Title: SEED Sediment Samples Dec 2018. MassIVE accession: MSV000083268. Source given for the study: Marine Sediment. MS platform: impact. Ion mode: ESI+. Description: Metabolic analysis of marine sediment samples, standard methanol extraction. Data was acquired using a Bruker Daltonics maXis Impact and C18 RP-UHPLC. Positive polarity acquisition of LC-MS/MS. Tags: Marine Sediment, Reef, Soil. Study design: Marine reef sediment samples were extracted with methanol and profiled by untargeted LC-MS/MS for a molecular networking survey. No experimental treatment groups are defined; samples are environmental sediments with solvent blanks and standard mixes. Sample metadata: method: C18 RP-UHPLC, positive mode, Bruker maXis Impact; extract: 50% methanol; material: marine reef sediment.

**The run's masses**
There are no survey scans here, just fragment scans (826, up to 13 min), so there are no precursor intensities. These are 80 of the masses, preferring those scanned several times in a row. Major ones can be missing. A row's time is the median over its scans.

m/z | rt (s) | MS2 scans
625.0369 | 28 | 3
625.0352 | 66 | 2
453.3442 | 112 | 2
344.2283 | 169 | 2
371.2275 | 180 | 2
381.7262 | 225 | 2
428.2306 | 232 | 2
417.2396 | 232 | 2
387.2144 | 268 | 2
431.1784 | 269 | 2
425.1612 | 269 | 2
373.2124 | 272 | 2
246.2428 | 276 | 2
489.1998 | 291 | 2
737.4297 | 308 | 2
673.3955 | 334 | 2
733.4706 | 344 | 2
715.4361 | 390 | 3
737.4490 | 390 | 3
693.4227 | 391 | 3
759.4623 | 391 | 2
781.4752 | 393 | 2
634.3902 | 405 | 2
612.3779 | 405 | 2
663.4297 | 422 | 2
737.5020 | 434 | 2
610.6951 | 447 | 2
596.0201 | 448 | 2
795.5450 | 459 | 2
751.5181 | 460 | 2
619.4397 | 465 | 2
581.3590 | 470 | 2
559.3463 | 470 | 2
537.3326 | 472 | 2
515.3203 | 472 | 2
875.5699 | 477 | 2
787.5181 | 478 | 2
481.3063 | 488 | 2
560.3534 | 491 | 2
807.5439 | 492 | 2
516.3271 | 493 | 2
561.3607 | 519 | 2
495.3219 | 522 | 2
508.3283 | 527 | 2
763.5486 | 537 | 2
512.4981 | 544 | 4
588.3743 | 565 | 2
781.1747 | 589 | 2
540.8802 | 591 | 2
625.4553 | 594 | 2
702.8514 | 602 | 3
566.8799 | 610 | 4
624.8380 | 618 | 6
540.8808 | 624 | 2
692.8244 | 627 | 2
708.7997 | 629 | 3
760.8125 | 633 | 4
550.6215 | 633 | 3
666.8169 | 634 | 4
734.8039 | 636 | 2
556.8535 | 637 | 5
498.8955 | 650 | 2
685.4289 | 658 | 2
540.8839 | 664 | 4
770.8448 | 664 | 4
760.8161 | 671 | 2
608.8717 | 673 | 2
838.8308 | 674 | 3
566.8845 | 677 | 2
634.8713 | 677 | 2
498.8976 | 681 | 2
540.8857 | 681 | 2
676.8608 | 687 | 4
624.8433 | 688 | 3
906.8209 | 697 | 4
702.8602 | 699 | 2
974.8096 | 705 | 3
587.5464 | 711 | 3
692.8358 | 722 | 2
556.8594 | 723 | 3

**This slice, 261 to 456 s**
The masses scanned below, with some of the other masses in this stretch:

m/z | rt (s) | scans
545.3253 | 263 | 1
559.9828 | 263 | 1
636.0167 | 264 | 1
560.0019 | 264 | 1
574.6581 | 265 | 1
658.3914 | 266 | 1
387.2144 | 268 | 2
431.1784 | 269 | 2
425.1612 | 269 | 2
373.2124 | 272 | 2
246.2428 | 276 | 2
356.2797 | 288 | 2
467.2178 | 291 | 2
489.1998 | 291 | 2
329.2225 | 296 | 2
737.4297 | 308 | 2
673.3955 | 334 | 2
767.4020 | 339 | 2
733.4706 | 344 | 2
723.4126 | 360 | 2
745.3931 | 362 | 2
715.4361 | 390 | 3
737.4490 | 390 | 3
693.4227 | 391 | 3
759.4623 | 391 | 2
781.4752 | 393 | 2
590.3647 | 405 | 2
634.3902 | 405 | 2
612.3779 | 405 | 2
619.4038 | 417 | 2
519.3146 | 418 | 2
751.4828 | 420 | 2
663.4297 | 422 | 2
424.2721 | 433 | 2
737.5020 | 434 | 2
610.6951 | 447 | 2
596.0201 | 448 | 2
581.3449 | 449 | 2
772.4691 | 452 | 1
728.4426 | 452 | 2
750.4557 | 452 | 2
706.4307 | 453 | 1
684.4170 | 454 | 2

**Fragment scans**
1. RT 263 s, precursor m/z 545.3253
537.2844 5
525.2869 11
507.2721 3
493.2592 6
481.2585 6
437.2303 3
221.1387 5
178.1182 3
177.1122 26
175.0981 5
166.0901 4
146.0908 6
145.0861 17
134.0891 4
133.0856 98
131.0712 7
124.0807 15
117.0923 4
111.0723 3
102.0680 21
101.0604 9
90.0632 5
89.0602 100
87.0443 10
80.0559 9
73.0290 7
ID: By mass alone: 145.0861 C7H13O3+, 133.0856 C6H13O3+, 87.0443 C4H7O2+. Often a marker: 133.0856 (polyethylene glycol unit); isomers are possible.

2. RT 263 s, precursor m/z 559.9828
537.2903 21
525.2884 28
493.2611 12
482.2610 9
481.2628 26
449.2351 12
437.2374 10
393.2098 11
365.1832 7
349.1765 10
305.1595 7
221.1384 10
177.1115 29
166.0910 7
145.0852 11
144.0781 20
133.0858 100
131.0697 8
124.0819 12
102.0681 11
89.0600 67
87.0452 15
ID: By mass alone: 133.0858 C6H13O3+, 89.0600 C4H9O2+. Often a marker: 133.0858 (polyethylene glycol unit), 89.0600 (polyethylene glycol unit); isomers are possible.

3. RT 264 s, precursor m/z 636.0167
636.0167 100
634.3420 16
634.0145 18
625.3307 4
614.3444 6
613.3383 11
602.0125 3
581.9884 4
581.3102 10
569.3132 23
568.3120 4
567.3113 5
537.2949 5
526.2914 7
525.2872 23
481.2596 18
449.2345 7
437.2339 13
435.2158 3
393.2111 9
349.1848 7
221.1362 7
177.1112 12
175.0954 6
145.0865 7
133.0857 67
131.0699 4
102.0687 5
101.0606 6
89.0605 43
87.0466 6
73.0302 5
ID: By mass alone: 133.0857 C6H13O3+, 131.0699 C6H11O3+. Often a marker: 133.0857 (polyethylene glycol unit); isomers are possible.

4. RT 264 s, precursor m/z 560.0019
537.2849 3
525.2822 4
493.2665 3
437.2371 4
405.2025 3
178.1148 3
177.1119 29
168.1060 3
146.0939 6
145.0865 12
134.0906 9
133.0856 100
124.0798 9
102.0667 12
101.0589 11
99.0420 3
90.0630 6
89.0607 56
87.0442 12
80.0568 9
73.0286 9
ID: By mass alone: 133.0856 C6H13O3+, 87.0442 C4H7O2+, 73.0286 C3H5O2+. Often a marker: 133.0856 (polyethylene glycol unit); isomers are possible.

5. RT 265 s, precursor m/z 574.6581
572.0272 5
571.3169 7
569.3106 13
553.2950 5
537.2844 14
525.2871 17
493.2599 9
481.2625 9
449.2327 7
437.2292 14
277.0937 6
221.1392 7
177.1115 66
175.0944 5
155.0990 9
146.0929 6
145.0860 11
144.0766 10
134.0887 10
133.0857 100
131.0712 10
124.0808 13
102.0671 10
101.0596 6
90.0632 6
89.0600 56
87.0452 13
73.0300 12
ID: By mass alone: 145.0860 C7H13O3+, 144.0766 C5H10N3O2+, 133.0857 C6H13O3+, 101.0596 C5H9O2+, 89.0600 C4H9O2+. Often a marker: 133.0857 (polyethylene glycol unit), 89.0600 (polyethylene glycol unit); isomers are possible.

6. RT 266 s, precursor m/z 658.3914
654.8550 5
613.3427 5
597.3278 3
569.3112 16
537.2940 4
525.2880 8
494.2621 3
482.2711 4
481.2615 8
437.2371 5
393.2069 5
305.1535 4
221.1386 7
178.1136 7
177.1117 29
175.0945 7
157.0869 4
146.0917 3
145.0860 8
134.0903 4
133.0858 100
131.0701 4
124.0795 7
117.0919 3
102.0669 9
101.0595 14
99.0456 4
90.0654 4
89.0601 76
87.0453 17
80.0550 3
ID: By mass alone: 145.0860 C7H13O3+, 133.0858 C6H13O3+, 101.0595 C5H9O2+, 89.0601 C4H9O2+. Often a marker: 133.0858 (polyethylene glycol unit), 89.0601 (polyethylene glycol unit); isomers are possible.

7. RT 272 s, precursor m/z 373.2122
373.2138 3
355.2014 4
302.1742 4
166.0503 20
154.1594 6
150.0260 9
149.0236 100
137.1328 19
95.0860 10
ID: C21H29N2O4+; most likely C21H28N2O4 as [M+H]+. No structure assigned. Estimated probability 0.96. Class: Benzene and substituted derivatives.
Assigned peaks:
  95.0860: C7H11+
  137.1328: C10H17+
  149.0236: C8H5O3+
  154.1594: C10H20N+
  166.0503: C8H8NO3+
  355.2014: C21H27N2O3+ loss of H2O
  373.2138: C21H29N2O4+ precursor

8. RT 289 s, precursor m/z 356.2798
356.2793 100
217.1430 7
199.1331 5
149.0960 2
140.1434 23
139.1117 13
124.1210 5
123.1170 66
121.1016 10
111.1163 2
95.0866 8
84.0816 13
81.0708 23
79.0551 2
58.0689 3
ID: C20H38NO4+; most likely C20H37NO4 as [M+H]+. No structure assigned. Estimated probability 0.97. Class: Fatty Acyls.
Chance of each structure for C20H37NO4 [M+H]+:
  0.20 COC(=O)CCCCCCCCC(=O)OC1CC(C)(C)NC(C)(C)C1 (in silico)
  0.80 other
Assigned peaks:
  84.0816: C5H10N+
  121.1016: C9H13+
  123.1170: C9H15+
  139.1117: C9H15O+
  140.1434: C9H18N+
  199.1331: C11H19O3+
  217.1430: C11H21O4+
  356.2793: C20H38NO4+ precursor

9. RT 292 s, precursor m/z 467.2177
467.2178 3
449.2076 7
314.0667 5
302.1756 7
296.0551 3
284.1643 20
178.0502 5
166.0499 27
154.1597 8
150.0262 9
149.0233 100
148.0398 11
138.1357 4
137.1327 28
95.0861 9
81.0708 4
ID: C26H31N2O6+; most likely C26H30N2O6 as [M+H]+. No structure assigned. Estimated probability 0.93.
Assigned peaks:
  95.0861: C7H11+
  137.1327: C10H17+
  148.0398: C8H6NO2+
  149.0233: C8H5O3+
  154.1597: C10H20N+
  166.0499: C8H8NO3+
  178.0502: C9H8NO3+
  284.1643: C18H22NO2+
  302.1756: C18H24NO3+
  449.2076: C26H29N2O5+ loss of H2O
  467.2178: C26H31N2O6+ precursor

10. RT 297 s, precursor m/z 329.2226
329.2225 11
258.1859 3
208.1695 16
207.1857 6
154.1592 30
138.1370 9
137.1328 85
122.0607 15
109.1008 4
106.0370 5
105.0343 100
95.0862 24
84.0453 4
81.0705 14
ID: C20H29N2O2+; most likely C20H28N2O2 as [M+H]+. No structure assigned. Estimated probability 0.97. Class: Benzene and substituted derivatives.
Chance of each structure for C20H28N2O2 [M+H]+:
  0.17 C=CC(=O)NC1CC(C)(C)CC(C)(CNC(=O)c2ccccc2)C1 (in silico)
  0.83 other
Assigned peaks:
  81.0705: C6H9+
  95.0862: C7H11+
  105.0343: C7H5O+
  109.1008: C8H13+
  122.0607: C7H8NO+
  137.1328: C10H17+
  154.1592: C10H20N+
  207.1857: C13H23N2+
  208.1695: C13H22NO+
  329.2225: C20H29N2O2+ precursor

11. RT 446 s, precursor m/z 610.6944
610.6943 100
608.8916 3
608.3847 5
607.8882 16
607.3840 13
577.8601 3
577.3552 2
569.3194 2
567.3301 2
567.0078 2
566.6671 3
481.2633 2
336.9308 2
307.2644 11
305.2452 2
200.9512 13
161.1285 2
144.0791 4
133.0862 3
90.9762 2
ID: By mass alone: 161.1285 C7H17N2O2+, 133.0862 C6H13O3+. Often a marker: 133.0862 (polyethylene glycol unit); isomers are possible.

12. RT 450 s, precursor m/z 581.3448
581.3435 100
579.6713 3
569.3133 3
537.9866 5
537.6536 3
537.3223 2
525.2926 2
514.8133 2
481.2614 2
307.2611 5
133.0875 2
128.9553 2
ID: Best ion formula, uncertain: C33H54ClO4S+. This scan alone may not settle the call.

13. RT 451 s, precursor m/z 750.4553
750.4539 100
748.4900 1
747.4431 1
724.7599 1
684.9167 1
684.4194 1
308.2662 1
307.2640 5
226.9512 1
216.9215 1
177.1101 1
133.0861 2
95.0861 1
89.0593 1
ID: By mass alone: 133.0861 C6H13O3+, 89.0593 C4H9O2+. Often a marker: 133.0861 (polyethylene glycol unit), 89.0593 (polyethylene glycol unit); isomers are possible.

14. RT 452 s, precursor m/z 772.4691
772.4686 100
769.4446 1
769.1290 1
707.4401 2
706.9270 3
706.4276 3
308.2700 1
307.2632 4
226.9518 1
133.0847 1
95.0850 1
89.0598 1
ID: By mass alone: 95.0850 C7H11+, 89.0598 C4H9O2+. Often a marker: 89.0598 (polyethylene glycol unit); isomers are possible.

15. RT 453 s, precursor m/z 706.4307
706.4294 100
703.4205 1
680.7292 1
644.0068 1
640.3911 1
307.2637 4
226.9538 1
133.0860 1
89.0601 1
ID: By mass alone: 133.0860 C6H13O3+, 89.0601 C4H9O2+. Often a marker: 133.0860 (polyethylene glycol unit), 89.0601 (polyethylene glycol unit); isomers are possible.

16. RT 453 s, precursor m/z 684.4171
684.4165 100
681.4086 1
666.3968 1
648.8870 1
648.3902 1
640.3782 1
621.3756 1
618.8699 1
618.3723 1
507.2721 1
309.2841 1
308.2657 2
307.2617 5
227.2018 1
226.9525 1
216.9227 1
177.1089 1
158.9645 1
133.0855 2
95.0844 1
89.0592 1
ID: By mass alone: 133.0855 C6H13O3+, 89.0592 C4H9O2+. Often a marker: 133.0855 (polyethylene glycol unit); isomers are possible.

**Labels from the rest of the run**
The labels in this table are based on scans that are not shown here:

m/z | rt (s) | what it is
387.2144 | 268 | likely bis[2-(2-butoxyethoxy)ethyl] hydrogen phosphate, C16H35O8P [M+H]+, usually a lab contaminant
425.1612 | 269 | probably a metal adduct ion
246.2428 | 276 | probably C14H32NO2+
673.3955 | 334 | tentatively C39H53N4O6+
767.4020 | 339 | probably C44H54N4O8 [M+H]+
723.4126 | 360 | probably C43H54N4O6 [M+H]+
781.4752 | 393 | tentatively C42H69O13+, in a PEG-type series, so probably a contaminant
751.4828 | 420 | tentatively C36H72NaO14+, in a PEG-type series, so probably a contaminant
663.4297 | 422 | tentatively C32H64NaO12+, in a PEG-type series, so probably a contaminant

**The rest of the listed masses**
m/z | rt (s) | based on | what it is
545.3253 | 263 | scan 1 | unlabelled
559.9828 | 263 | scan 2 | unlabelled
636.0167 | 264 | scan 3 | unlabelled
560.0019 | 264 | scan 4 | unlabelled
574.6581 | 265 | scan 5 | unlabelled
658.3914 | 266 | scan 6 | unlabelled
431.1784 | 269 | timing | probably [M+2Na-H]+ of the molecule that gives 387.2144 (C16H35O8P), usually a lab contaminant
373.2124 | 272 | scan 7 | probably C21H28N2O4 [M+H]+
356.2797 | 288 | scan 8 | probably C20H37NO4 [M+H]+
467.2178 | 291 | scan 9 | probably C26H30N2O6 [M+H]+
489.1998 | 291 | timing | probably [M+Na]+ of the molecule that gives 467.2178 (C26H30N2O6)
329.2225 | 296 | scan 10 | probably C20H28N2O2 [M+H]+
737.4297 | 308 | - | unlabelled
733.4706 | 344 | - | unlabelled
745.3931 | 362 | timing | probably [M+Na]+ of the molecule that gives 723.4126 (C43H54N4O6)
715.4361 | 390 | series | likely an ethoxylated polymer, in a series with steps of C2H4O
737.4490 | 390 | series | likely an ethoxylated polymer, in a series with steps of C2H4O
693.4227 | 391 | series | likely an ethoxylated polymer, in a series with steps of C2H4O
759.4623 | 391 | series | likely an ethoxylated polymer, in a series with steps of C2H4O
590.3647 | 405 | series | likely an ethoxylated polymer, in a series with steps of C2H4O
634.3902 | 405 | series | likely an ethoxylated polymer, in a series with steps of C2H4O
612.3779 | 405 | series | likely an ethoxylated polymer, in a series with steps of C2H4O
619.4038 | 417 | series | likely an ethoxylated polymer, in a series with steps of C2H4O
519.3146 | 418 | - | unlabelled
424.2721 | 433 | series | likely an ethoxylated polymer, in a series with steps of C2H4O
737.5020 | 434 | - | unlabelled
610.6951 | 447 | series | likely an ethoxylated polymer, in a series with steps of C2H4O
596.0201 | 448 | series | likely an ethoxylated polymer, in a series with steps of C2H4O
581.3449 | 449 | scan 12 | tentatively C33H54ClO4S+, in a PEG-type series, so probably a contaminant
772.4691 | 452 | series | likely an ethoxylated polymer, in a series with steps of C2H4O
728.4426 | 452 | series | likely an ethoxylated polymer, in a series with steps of C2H4O
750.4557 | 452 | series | likely an ethoxylated polymer, in a series with steps of C2H4O
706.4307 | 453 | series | likely an ethoxylated polymer, in a series with steps of C2H4O
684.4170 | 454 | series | likely an ethoxylated polymer, in a series with steps of C2H4O

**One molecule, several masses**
- At 268 s, 2 masses probably come from one molecule, likely bis[2-(2-butoxyethoxy)ethyl] hydrogen phosphate (C16H35O8P), usually a lab contaminant: 387.2144 [M+H]+ and 431.1784 [M+2Na-H]+.
- At 291 s, 2 masses probably come from one molecule, C26H30N2O6: 467.2178 [M+H]+ and 489.1998 [M+Na]+.
- At 360 s, 2 masses probably come from one molecule, C43H54N4O6: 723.4126 [M+H]+ and 745.3931 [M+Na]+.